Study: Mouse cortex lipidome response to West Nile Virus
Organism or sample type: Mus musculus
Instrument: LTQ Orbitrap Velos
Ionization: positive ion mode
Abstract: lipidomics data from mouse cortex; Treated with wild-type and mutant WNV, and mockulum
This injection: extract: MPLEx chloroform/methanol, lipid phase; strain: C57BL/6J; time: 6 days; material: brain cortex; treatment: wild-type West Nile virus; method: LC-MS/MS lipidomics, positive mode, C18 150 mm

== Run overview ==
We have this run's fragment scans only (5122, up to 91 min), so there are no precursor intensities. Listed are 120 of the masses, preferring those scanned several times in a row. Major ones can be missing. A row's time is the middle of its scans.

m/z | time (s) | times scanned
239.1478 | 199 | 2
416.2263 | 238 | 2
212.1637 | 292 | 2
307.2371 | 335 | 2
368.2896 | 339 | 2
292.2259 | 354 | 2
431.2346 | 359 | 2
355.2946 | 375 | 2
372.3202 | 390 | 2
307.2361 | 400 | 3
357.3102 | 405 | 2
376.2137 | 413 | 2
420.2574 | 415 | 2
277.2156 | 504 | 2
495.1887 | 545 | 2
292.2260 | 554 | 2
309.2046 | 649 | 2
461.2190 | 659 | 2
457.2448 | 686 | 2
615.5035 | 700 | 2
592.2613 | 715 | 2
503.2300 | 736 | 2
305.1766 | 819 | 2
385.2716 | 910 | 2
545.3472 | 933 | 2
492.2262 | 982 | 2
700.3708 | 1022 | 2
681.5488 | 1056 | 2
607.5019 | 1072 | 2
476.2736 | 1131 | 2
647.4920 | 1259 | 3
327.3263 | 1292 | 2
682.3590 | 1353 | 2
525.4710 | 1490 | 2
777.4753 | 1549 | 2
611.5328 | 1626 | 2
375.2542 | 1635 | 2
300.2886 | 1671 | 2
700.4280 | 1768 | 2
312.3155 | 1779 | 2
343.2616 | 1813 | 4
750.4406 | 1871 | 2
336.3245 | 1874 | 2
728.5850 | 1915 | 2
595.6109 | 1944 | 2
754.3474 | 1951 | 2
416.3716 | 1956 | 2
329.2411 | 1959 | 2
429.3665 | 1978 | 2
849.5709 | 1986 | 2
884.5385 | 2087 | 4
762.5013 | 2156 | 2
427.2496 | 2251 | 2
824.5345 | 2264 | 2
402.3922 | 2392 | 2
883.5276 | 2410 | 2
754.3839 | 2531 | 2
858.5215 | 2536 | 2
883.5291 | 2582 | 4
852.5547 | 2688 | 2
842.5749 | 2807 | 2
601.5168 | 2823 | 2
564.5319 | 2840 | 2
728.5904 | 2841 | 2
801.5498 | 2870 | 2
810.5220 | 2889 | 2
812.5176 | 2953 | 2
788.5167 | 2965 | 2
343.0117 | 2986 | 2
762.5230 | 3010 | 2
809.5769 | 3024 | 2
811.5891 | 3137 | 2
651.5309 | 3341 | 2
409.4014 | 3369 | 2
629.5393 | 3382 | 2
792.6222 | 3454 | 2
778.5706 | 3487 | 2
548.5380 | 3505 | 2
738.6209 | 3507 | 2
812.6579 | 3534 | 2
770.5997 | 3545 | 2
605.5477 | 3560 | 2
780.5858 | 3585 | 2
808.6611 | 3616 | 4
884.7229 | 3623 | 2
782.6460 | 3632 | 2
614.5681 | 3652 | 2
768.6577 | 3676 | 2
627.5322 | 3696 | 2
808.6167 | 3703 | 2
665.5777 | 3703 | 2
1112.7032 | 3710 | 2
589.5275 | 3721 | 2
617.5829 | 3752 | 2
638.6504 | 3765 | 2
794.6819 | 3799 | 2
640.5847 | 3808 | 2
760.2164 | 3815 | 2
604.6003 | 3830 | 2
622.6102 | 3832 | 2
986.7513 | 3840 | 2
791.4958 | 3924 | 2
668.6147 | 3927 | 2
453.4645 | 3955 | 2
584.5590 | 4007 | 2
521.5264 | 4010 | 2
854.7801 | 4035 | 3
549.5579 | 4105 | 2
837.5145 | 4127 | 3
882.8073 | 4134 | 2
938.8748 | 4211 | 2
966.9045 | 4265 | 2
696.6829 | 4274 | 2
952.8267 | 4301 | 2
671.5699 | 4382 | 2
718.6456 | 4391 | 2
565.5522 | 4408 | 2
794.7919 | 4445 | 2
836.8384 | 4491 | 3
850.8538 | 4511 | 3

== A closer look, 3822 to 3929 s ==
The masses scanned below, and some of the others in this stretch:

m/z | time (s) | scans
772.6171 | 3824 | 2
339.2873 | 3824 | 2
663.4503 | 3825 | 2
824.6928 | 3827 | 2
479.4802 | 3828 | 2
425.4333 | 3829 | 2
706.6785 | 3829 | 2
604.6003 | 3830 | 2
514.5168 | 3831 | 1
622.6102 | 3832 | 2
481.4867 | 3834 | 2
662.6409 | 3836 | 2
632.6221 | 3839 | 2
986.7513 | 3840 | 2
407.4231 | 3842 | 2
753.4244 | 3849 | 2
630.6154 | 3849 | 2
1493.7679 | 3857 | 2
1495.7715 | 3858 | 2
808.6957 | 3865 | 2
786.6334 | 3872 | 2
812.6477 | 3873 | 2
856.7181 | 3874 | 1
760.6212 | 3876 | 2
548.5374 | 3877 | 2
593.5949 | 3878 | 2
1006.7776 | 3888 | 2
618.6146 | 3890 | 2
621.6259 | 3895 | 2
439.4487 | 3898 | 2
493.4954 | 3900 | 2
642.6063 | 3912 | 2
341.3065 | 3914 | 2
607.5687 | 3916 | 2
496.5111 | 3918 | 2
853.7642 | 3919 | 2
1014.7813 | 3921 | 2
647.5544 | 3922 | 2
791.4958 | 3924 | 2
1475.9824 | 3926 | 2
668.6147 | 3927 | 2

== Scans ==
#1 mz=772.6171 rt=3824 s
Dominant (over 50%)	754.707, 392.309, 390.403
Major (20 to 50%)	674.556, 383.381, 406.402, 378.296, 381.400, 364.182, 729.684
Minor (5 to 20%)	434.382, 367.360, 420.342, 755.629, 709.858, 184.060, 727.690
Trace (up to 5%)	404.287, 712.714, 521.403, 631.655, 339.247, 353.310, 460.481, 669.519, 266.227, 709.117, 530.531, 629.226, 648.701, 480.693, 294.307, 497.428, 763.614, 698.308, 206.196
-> Ion formula probably C44H87NO7P+.

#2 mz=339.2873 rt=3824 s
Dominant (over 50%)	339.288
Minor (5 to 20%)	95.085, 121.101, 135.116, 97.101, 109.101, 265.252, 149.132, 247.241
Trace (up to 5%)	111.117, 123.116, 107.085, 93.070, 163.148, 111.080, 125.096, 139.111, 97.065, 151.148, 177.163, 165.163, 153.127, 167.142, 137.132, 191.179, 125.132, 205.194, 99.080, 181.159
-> C21H39O3+; most likely C21H40O4 as [M+H-H2O]+. No structure assigned.
Peak formulas, by exact mass: 93.070 C7H9+ | 95.085 C7H11+ | 97.065 C6H9O+ | 97.101 C7H13+ | 99.080 C6H11O+ | 107.085 C8H11+ | 109.101 C8H13+ | 111.080 C7H11O+ | 111.117 C8H15+ | 121.101 C9H13+ | 123.116 C9H15+ | 125.096 C8H13O+ | 125.132 C9H17+ | 135.116 C10H15+ | 137.132 C10H17+ | 139.111 C9H15O+ | 149.132 C11H17+ | 151.148 C11H19+ | 153.127 C10H17O+ | 163.148 C12H19+ | 165.163 C12H21+ | 167.142 C11H19O+ | 177.163 C13H21+ | 191.179 C14H23+ | 205.194 C15H25+ | 247.241 C18H31+ (C3H8O3 lost) | 265.252 C18H33O+ (C3H6O2 lost) | 339.288 C21H39O3+ (precursor)

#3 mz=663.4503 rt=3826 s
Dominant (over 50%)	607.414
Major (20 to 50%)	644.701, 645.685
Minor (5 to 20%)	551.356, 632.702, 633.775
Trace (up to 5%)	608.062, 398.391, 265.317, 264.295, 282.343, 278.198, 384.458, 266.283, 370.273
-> Ion formula C42H64O4P+; adduct and structure open. This scan alone may not settle the call. Some main peaks are unassigned, so the spectrum may be mixed.

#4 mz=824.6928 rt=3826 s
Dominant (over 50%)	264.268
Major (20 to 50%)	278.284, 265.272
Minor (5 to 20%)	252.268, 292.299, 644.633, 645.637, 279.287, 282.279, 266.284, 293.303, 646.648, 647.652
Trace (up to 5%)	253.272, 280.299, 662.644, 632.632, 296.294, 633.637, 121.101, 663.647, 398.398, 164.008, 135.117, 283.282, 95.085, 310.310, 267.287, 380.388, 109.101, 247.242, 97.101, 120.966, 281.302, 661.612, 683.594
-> Level 3: HexCer 43:2;O2 | C49H93NO8 | [M+H]+. Only the total of carbons and double bonds is known.
Peak formulas, by exact mass: 252.268 C17H34N+ | 264.268 C18H34N+ | 266.284 C18H36N+ | 278.284 C19H36N+ | 280.299 C19H38N+ | 282.279 C18H36NO+ | 292.299 C20H38N+ | 644.633 C43H82NO2+ | 646.648 C43H84NO2+

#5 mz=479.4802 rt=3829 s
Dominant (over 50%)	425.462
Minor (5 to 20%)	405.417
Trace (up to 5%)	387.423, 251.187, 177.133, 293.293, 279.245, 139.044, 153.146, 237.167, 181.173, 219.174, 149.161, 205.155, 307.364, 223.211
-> Ion formula probably C32H63O2+. This scan alone may not settle the call. Some main peaks are unassigned, so the spectrum may be mixed.

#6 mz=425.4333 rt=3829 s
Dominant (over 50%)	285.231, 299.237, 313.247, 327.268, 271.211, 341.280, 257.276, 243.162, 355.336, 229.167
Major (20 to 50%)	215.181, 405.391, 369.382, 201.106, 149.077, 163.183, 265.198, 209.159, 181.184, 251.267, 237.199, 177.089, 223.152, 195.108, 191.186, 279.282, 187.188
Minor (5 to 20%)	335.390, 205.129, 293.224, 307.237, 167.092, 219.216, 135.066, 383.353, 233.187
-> Ion formula probably C28H57O2+. Some main peaks are unassigned, so the spectrum may be mixed.

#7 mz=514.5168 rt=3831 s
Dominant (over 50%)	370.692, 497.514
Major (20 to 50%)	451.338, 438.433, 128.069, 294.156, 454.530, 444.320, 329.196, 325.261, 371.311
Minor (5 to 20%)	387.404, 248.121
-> Ion formula probably C32H68NO3+. This scan alone may not settle the call. Some main peaks are unassigned, so the spectrum may be mixed.

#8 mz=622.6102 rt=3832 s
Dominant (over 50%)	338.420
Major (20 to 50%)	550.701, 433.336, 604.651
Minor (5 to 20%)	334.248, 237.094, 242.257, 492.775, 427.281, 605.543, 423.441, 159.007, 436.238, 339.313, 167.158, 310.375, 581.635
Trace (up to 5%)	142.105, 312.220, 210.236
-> Ion formula probably C40H80NO3+. This scan alone may not settle the call. Some main peaks are unassigned, so the spectrum may be mixed.

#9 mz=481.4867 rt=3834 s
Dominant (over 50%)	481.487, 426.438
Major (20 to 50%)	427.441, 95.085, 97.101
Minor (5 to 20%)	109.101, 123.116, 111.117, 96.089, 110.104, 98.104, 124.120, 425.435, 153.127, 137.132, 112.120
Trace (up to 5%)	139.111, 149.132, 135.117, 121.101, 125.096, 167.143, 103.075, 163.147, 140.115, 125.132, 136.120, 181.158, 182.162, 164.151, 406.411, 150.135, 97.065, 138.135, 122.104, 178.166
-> Small ions: 163.147 C12H19+, 153.127 C10H17O+, 149.132 C11H17+, 137.132 C10H17+, 135.117 C10H15+, 125.132 C9H17+, 125.096 C8H13O+, 123.116 C9H15+, 121.101 C9H13+, 111.117 C8H15+, 109.101 C8H13+, 103.075 C5H11O2+, 97.101 C7H13+, 95.085 C7H11+. No confident formula. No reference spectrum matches.

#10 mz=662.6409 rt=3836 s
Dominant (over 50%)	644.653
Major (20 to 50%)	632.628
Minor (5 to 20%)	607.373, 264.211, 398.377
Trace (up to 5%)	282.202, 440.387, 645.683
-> Ion formula C43H84NO3+; adduct and structure open. This scan alone may not settle the call. Some main peaks are unassigned, so the spectrum may be mixed.

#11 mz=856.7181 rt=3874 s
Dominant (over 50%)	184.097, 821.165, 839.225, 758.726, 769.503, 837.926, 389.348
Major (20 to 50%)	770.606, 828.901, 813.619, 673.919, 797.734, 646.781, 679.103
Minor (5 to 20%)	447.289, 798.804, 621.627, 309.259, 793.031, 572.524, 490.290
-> Ion formula probably C50H98NO9+. This ion alone may not settle the call.

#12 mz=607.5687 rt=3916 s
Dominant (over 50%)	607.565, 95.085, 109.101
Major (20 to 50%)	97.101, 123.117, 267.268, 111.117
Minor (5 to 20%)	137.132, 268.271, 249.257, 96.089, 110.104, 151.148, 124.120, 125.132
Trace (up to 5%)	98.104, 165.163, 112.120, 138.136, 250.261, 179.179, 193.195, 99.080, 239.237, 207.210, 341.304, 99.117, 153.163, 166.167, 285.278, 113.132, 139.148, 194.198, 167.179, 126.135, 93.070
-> Small ions: 165.163 C12H21+, 151.148 C11H19+, 137.132 C10H17+, 125.132 C9H17+, 123.117 C9H15+, 111.117 C8H15+, 109.101 C8H13+, 97.101 C7H13+, 95.085 C7H11+. No confident formula. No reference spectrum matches.

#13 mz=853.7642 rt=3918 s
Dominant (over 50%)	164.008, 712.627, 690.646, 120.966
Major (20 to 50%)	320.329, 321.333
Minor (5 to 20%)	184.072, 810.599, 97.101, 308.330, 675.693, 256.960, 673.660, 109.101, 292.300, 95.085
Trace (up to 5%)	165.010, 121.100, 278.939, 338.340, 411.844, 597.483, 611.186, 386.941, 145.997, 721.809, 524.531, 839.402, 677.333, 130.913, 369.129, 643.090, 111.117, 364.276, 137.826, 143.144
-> Small ions: 109.101 C8H13+, 97.101 C7H13+, 95.085 C7H11+. No confident formula. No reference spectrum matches.

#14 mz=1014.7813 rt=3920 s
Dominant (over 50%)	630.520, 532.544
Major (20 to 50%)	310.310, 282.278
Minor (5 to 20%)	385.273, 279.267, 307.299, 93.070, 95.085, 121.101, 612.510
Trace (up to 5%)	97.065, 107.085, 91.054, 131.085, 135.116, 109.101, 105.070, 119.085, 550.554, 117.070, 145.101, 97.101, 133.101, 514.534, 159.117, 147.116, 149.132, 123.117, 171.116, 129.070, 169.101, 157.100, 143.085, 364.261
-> Small ions: 121.101 C9H13+, 95.085 C7H11+, 93.070 C7H9+. No confident formula. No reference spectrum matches.

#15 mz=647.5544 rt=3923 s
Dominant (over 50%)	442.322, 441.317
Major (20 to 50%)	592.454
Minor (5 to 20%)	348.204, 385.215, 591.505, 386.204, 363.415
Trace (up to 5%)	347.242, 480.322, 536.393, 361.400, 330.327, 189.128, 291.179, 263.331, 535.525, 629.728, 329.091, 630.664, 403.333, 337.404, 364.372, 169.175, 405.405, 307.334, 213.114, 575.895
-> Ion formula probably C39H76NaO5+. This scan alone may not settle the call. Some main peaks are unassigned, so the spectrum may be mixed.

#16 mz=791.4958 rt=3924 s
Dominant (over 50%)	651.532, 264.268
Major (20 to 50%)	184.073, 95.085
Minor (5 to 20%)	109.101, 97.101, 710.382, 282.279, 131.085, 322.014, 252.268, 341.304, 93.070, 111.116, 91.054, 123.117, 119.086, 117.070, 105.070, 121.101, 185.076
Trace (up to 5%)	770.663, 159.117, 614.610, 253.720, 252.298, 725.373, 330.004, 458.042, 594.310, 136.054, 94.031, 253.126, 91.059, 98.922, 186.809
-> Small ions: 131.085 C10H11+, 123.117 C9H15+, 121.101 C9H13+, 119.086 C9H11+, 117.070 C9H9+, 111.116 C8H15+, 109.101 C8H13+, 105.070 C8H9+, 97.101 C7H13+, 95.085 C7H11+, 93.070 C7H9+, 91.054 C7H7+. No confident formula. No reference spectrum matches.

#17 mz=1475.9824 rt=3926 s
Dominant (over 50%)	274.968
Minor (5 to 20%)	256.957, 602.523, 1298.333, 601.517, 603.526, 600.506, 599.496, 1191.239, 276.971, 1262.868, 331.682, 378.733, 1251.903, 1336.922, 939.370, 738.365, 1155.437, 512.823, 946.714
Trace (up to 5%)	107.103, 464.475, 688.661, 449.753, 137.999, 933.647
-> Tentatively the lipid CL 72:6 (C81H146O17P2, [M+Na]+).
Peak formulas, by exact mass: 256.957 C3H8NaO8P2+ | 274.968 C3H10NaO9P2+

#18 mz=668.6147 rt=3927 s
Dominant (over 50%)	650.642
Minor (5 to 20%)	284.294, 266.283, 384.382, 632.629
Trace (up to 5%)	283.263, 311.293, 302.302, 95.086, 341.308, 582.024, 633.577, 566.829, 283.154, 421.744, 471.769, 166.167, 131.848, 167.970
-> Ion formula probably C41H82NO5+. This scan alone may not settle the call. Some main peaks are unassigned, so the spectrum may be mixed.

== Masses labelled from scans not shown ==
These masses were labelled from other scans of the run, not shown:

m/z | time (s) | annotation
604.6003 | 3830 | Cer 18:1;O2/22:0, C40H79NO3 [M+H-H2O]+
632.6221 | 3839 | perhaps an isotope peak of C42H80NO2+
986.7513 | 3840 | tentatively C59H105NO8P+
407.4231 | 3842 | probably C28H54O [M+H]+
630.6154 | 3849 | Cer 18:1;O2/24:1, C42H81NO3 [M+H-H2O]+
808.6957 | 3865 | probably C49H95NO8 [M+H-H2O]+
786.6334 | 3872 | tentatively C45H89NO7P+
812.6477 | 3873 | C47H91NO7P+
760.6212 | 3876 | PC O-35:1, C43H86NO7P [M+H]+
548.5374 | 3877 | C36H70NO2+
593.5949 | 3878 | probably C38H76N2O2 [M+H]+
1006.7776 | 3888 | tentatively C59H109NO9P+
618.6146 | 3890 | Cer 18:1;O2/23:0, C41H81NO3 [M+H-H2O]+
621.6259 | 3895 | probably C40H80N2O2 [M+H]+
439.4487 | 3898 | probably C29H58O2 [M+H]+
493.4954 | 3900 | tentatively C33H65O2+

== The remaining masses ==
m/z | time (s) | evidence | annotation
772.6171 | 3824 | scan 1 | tentatively C44H87NO7P+
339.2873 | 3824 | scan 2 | probably C21H40O4 [M+H-H2O]+
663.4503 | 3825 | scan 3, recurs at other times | probably C42H64O4P+ (the spectrum may be mixed) (perhaps background, or a peak's tail)
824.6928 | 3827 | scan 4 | HexCer 43:2;O2, C49H93NO8 [M+H]+
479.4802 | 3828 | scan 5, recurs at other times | tentatively C32H63O2+ (the spectrum may be mixed) (perhaps background, or a peak's tail)
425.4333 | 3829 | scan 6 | tentatively C28H57O2+ (the spectrum may be mixed)
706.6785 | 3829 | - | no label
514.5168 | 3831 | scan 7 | tentatively C32H68NO3+ (the spectrum may be mixed)
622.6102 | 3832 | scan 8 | tentatively C40H80NO3+ (the spectrum may be mixed)
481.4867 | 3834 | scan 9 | no label
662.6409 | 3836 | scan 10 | probably C43H84NO3+ (the spectrum may be mixed)
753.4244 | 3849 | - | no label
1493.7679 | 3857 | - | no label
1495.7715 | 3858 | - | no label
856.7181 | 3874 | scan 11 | tentatively C50H98NO9+
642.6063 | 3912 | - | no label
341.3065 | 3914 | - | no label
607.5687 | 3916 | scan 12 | no label
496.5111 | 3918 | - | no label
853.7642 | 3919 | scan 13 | no label
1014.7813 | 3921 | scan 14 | no label
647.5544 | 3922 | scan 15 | tentatively C39H76NaO5+ (the spectrum may be mixed)
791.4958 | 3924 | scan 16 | no label
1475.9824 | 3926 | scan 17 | tentatively CL 72:6, C81H146O17P2 [M+Na]+
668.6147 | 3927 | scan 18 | tentatively C41H82NO5+ (the spectrum may be mixed)